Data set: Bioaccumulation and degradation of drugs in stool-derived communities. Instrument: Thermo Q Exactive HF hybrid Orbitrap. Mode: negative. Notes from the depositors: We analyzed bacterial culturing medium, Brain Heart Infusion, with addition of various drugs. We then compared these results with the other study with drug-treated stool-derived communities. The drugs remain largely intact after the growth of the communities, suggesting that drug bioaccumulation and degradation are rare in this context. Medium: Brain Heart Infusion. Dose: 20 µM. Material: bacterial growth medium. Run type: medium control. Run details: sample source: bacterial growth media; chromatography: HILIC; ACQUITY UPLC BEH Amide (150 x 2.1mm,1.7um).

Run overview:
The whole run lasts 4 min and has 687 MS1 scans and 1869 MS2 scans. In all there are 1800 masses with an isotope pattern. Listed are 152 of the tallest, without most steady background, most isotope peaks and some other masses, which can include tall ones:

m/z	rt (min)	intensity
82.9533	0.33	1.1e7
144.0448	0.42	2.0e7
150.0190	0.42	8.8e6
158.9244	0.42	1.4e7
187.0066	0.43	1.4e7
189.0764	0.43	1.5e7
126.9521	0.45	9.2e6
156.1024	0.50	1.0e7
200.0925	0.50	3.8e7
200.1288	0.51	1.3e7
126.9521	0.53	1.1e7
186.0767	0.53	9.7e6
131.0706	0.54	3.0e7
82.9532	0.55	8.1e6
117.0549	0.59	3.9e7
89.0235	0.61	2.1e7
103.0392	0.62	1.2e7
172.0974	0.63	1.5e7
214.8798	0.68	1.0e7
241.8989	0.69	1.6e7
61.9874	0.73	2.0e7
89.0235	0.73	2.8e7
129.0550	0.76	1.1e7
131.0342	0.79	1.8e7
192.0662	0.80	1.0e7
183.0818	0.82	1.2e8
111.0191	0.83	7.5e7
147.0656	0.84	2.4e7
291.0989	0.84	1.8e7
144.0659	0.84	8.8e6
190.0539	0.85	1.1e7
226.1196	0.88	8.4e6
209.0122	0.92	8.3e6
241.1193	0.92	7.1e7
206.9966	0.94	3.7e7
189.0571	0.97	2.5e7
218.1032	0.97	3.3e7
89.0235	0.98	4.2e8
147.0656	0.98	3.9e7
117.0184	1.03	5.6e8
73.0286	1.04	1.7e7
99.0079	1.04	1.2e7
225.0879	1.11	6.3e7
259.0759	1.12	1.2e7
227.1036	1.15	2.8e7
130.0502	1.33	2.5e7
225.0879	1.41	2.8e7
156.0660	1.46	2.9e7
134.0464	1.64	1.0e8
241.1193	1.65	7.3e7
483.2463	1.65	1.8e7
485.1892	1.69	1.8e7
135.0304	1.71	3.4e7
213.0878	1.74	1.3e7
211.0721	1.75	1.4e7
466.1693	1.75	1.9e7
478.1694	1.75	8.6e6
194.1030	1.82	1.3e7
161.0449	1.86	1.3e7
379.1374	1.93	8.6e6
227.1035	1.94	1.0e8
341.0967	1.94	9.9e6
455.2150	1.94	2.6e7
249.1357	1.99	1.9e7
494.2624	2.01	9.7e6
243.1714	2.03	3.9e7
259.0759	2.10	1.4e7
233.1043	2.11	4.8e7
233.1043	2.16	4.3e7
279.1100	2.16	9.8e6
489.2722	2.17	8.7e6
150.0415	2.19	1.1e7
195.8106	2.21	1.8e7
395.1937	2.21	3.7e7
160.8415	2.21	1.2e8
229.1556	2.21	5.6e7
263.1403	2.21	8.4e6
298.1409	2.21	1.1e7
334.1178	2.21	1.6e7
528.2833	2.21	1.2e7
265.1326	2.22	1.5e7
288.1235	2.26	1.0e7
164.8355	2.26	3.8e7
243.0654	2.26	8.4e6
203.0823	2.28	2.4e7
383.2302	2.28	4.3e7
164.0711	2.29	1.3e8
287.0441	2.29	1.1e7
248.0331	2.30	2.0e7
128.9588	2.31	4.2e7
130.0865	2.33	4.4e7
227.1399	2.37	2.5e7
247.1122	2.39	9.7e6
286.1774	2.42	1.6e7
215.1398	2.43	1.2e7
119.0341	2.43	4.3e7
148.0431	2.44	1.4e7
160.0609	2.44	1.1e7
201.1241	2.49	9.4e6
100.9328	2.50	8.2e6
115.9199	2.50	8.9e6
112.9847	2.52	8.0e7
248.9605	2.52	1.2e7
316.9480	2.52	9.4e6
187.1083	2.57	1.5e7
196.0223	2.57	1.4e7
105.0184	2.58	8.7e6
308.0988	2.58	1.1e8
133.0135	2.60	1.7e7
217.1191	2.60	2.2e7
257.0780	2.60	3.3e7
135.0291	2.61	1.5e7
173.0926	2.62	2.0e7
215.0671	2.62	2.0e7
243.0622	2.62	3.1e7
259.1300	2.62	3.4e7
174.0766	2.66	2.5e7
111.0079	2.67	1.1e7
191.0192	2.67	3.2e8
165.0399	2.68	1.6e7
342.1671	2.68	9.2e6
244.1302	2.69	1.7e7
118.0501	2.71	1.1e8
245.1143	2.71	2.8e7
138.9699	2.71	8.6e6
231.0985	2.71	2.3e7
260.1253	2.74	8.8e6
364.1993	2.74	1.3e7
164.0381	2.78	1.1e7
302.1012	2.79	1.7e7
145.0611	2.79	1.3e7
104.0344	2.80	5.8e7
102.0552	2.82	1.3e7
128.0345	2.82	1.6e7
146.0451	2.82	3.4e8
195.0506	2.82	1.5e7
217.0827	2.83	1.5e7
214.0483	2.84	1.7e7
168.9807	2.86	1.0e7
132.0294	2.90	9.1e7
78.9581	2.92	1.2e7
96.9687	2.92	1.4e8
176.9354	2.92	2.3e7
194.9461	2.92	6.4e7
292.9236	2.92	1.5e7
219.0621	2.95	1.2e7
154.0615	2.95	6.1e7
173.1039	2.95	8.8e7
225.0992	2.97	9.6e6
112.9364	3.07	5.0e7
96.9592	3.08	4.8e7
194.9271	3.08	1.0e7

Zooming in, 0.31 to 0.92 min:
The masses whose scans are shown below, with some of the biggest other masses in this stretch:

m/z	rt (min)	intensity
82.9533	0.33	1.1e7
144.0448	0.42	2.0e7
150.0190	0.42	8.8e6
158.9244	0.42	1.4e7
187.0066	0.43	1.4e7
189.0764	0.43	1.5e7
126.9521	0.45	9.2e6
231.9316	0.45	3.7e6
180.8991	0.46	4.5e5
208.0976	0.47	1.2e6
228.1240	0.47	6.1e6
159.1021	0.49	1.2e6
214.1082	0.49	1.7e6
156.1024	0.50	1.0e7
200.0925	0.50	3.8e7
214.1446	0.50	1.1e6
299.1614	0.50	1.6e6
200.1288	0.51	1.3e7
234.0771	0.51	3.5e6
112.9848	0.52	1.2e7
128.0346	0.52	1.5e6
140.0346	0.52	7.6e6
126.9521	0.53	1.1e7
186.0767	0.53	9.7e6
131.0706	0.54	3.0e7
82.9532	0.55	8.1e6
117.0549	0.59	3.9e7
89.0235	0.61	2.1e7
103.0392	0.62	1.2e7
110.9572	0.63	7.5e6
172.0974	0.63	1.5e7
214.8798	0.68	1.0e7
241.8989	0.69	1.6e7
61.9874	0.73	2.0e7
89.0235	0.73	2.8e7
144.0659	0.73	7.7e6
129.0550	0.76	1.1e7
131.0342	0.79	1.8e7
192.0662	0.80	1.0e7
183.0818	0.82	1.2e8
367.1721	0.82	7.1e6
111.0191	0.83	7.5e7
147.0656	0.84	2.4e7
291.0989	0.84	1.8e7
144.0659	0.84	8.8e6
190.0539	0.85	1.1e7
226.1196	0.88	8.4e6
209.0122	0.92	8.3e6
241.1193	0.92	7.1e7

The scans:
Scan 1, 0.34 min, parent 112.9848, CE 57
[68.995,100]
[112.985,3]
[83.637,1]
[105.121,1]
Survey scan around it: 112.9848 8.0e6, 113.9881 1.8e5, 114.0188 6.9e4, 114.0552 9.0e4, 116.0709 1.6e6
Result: Losses from the precursor: CO2 to 68.995. Likely Trifluoroacetic acid, O=C(O)C(F)(F)F (C2HF3O2, [M-H]-). Confidence 0.78. Class: Carboxylic acids and derivatives. This scan alone may not settle the call.
Candidates for C2HF3O2 [M-H]-, with the chance of each:
- Trifluoroacetic acid, O=C(O)C(F)(F)F: 0.78
- something else: 0.22

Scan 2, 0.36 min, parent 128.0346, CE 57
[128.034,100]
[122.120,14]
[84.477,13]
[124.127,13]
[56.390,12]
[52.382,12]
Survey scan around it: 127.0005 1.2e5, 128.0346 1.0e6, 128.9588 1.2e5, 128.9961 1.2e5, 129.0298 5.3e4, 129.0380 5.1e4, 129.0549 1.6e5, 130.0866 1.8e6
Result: Ion formula C5H6NO3-; adduct and structure open. This scan alone may not settle the call.

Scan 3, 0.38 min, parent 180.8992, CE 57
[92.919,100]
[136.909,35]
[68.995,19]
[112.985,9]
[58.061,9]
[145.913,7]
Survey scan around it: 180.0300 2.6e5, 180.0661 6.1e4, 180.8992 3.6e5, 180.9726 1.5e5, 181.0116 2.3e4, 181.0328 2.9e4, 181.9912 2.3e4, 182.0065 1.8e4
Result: Reads as inorganic or metal-containing ion. This scan alone may not settle the call. Confidence 0.78.

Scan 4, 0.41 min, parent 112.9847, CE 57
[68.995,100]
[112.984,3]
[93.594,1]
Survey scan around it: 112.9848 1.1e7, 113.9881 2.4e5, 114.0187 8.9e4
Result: Losses from the precursor: CO2 to 68.995. Likely Trifluoroacetic acid, O=C(O)C(F)(F)F (C2HF3O2, [M-H]-). Confidence 0.77. Class: Carboxylic acids and derivatives. This scan alone may not settle the call.
Candidates for C2HF3O2 [M-H]-, with the chance of each:
- Trifluoroacetic acid, O=C(O)C(F)(F)F: 0.77
- something else: 0.23

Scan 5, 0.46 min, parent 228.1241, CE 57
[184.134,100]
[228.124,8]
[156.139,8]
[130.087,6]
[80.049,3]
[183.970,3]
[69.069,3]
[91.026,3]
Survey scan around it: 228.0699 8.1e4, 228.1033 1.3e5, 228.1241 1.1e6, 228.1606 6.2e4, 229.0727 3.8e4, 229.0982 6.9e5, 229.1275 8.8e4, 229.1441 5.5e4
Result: Ion C11H18NO4-, likely [M-H]- of C11H19NO4; structure open. Confidence 0.99.

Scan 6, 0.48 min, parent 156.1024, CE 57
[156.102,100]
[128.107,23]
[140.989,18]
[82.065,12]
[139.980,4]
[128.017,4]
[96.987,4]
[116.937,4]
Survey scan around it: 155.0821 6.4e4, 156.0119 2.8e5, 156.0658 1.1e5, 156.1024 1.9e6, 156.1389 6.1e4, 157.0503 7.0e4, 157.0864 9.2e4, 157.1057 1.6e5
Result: Fragments: 128.107 C7H14NO-, 82.065 C5H8N-. Ion formula C8H14NO2-; adduct and structure open. Confidence 0.99.

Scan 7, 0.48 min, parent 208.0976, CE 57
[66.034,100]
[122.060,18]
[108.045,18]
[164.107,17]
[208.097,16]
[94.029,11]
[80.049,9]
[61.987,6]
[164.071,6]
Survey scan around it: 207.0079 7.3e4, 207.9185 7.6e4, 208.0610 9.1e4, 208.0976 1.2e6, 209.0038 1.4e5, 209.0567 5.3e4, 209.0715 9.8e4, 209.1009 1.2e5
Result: Fragments: 122.060 C7H8NO-, 66.034 C4H4N-. Ion C11H14NO3-, likely [M-H]- of C11H15NO3; structure open. Confidence 0.85.

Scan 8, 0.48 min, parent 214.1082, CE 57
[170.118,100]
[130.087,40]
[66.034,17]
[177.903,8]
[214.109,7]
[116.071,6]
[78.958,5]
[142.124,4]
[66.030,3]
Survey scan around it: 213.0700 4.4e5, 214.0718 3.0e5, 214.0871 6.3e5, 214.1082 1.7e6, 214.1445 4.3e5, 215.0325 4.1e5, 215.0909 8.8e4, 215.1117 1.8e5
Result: Assigned product ions: 170.118 C9H16NO2-, 130.087 C6H12NO2-. Ion C10H16NO4-, likely [M-H]- of C10H17NO4; structure open. Confidence 0.96.
Candidates for C10H17NO4 [M-H]-, with the chance of each:
- 4-methyl-2-(2-oxobutanoylamino)pentanoic acid, CCC(=O)C(=O)NC(CC(C)C)C(=O)O: 0.24
- Dihydrokainic acid, CC(C)C1CNC(C(=O)O)C1CC(=O)O: 0.04
- 4-methyl-2-(4-oxobutanoylamino)pentanoic acid, CC(C)CC(NC(=O)CCC=O)C(=O)O: 0.04
- CCC(=O)C(=O)NC(C(=O)O)C(C)CC (in silico): 0.03
- something else: 0.65

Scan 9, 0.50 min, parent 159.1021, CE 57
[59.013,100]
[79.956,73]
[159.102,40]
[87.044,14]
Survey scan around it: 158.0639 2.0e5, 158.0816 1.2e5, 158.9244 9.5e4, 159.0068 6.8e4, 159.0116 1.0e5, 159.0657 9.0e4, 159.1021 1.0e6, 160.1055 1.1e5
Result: Assigned product ions: 87.044 C4H7O2-, 59.013 C2H3O2-. Ion formula C8H15O3-; adduct and structure open. Confidence 0.92.
Candidates for C8H16O3 [M-H]-, with the chance of each:
- 3-Hydroxyoctanoic acid, CCCCCC(O)CC(=O)O: 0.35
- something else: 0.65

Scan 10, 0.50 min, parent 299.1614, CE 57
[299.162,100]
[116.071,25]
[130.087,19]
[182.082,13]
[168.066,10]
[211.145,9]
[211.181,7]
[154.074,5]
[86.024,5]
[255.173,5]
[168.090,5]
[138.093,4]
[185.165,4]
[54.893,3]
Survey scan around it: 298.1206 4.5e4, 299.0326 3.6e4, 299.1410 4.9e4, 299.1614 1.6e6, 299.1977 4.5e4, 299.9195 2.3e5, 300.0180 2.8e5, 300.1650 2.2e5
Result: Assigned ions: 211.181 C12H23N2O-, 211.145 C11H19N2O2-, 182.082 C9H12NO3-, 168.066 C8H10NO3-, 130.087 C6H12NO2-, 116.071 C5H10NO2-. Ion C14H23N2O5-, likely [M-H]- of C14H24N2O5; structure open. Confidence 1.00. Class: Carboxylic acids and derivatives.

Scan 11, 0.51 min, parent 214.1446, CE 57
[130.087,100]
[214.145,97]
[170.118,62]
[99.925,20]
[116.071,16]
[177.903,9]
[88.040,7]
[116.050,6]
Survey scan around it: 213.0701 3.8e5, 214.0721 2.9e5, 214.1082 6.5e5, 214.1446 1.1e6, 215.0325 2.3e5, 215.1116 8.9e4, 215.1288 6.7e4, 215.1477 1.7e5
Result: Ion C11H20NO3-, likely [M-H]- of C11H21NO3; structure open. Confidence 0.98. Class: Carboxylic acids and derivatives.

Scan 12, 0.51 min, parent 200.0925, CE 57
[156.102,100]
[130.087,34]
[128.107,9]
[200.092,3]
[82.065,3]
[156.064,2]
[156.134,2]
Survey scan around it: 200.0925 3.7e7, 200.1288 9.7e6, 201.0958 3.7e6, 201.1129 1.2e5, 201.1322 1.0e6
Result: Peaks explained: 156.102 C8H14NO2-, 130.087 C6H12NO2-, 128.107 C7H14NO-. Ion C9H14NO4-, likely [M-H]- of C9H15NO4; structure open. Confidence 0.99.
Candidates for C9H15NO4 [M-H]-, with the chance of each:
- 4-methyl-2-(2-oxopropanoylamino)pentanoic acid, CC(=O)C(=O)NC(CC(C)C)C(=O)O: 0.10
- something else: 0.90

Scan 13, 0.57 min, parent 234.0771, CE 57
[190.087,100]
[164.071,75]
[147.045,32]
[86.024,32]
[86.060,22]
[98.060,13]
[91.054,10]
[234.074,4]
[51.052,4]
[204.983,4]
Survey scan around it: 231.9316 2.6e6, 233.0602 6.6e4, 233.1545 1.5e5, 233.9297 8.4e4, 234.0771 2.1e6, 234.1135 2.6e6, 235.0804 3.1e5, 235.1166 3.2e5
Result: Peaks explained: 190.087 C11H12NO2-, 164.071 C9H10NO2-, 147.045 C9H7O2-, 86.024 C3H4NO2-. Ion C12H12NO4-, likely [M-H]- of C12H13NO4; structure open. Confidence 0.96. Class: Carboxylic acids and derivatives.
Candidates for C12H13NO4 [M-H]-, with the chance of each:
- 2-(2-oxopropanoylamino)-3-phenylpropanoic acid, CC(=O)C(=O)NC(Cc1ccccc1)C(=O)O: 0.29
- 2-[[(2S)-oxirane-2-carbonyl]amino]-3-phenylpropanoic acid, O=C(O)C(Cc1ccccc1)NC(=O)C1CO1: 0.05
- 2-(2-carboxyethylideneamino)-3-phenylpropanoic acid, O=C(O)CC=NC(Cc1ccccc1)C(=O)O: 0.04
- something else: 0.62

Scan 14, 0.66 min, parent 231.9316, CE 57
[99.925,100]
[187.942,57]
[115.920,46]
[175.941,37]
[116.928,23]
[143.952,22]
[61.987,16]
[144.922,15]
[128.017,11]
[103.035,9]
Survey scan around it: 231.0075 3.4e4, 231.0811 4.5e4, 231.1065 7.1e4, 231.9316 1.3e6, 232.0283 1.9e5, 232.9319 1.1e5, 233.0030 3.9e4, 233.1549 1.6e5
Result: Reads as inorganic or metal-containing ion. Confidence 0.80.

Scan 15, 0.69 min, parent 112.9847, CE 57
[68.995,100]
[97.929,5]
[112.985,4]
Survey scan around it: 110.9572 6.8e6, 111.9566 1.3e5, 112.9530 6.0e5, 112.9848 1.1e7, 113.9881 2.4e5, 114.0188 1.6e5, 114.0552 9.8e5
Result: Losses from the precursor: CO2 to 68.995. Likely Trifluoroacetic acid, O=C(O)C(F)(F)F (C2HF3O2, [M-H]-). Confidence 0.82. Class: Carboxylic acids and derivatives.
Candidates for C2HF3O2 [M-H]-, with the chance of each:
- Trifluoroacetic acid, O=C(O)C(F)(F)F: 0.82
- something else: 0.18

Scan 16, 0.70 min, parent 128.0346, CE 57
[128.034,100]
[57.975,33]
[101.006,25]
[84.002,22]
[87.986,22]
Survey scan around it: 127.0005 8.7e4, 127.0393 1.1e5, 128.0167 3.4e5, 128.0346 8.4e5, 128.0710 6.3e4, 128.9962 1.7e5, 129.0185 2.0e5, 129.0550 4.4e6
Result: Ion formula probably C5H6NO3-. This scan alone may not settle the call. Some main peaks are unassigned, so the spectrum may be mixed.

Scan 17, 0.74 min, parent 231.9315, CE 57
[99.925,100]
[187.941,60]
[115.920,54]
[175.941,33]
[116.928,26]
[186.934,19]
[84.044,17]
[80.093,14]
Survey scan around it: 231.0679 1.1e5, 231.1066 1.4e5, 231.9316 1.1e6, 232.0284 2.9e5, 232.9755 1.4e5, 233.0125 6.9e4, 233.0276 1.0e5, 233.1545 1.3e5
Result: Reads as inorganic or metal-containing ion. Confidence 0.80.

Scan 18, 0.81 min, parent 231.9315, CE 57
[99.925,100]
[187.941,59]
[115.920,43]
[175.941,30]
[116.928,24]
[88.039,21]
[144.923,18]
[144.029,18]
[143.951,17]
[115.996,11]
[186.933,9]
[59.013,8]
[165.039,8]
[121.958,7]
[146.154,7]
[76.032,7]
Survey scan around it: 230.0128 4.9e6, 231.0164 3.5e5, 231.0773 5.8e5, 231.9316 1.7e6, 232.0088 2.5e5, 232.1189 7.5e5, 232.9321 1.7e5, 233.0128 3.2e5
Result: Reads as inorganic or metal-containing ion. Confidence 0.80.

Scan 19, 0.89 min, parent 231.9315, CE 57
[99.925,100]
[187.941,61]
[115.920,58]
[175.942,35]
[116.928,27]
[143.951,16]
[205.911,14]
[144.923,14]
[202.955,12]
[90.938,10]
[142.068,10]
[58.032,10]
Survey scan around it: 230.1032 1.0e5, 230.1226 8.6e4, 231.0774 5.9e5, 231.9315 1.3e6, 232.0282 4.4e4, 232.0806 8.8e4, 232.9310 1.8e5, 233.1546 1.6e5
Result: Reads as inorganic or metal-containing ion. Confidence 0.80.

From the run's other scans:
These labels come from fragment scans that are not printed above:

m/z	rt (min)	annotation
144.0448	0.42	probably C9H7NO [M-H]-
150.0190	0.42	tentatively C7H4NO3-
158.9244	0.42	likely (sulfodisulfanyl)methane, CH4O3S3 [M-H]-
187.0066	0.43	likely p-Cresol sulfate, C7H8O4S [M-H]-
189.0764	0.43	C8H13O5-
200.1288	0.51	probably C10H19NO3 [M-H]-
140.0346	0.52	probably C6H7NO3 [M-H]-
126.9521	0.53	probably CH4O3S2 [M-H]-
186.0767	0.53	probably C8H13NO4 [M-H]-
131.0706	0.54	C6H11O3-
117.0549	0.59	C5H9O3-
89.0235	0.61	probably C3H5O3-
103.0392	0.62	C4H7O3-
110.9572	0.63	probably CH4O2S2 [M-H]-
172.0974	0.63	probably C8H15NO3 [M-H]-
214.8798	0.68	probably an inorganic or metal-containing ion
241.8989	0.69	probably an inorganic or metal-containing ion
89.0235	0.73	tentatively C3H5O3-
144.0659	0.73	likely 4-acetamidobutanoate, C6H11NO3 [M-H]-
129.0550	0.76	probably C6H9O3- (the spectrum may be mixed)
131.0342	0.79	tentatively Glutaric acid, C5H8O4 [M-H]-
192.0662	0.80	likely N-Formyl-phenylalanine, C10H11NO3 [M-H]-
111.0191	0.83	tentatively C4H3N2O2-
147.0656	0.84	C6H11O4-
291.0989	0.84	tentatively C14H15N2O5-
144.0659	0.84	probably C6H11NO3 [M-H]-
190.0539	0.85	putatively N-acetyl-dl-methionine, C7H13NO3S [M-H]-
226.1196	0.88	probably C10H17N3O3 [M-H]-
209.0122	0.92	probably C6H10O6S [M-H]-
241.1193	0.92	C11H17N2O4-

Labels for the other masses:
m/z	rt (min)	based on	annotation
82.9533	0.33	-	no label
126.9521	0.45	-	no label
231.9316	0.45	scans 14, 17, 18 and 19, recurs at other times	probably an inorganic or metal-containing ion (perhaps background, or a peak's tail)
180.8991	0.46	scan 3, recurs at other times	probably an inorganic or metal-containing ion (perhaps background, or a peak's tail)
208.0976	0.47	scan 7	probably C11H15NO3 [M-H]-
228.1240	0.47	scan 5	probably C11H19NO4 [M-H]-
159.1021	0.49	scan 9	C8H15O3-
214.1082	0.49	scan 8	probably C10H17NO4 [M-H]-
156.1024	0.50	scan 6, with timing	C8H14NO2-, probably an in-source fragment of the molecule that gives 200.0925 (C9H15NO4)
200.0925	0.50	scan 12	probably C9H15NO4 [M-H]-
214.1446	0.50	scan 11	probably C11H21NO3 [M-H]-
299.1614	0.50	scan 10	probably C14H24N2O5 [M-H]-
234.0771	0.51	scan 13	probably C12H13NO4 [M-H]-
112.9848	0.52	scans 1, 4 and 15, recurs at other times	likely Trifluoroacetic acid, C2HF3O2 [M-H]-, usually a lab contaminant (perhaps background, or a peak's tail)
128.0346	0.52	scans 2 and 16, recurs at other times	probably C5H6NO3- (perhaps background, or a peak's tail)
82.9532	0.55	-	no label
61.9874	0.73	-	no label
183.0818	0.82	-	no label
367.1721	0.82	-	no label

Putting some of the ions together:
- At 0.50 min, 2 masses probably come from one molecule, C9H15NO4: 200.0925 [M-H]- and 156.1024 fragment.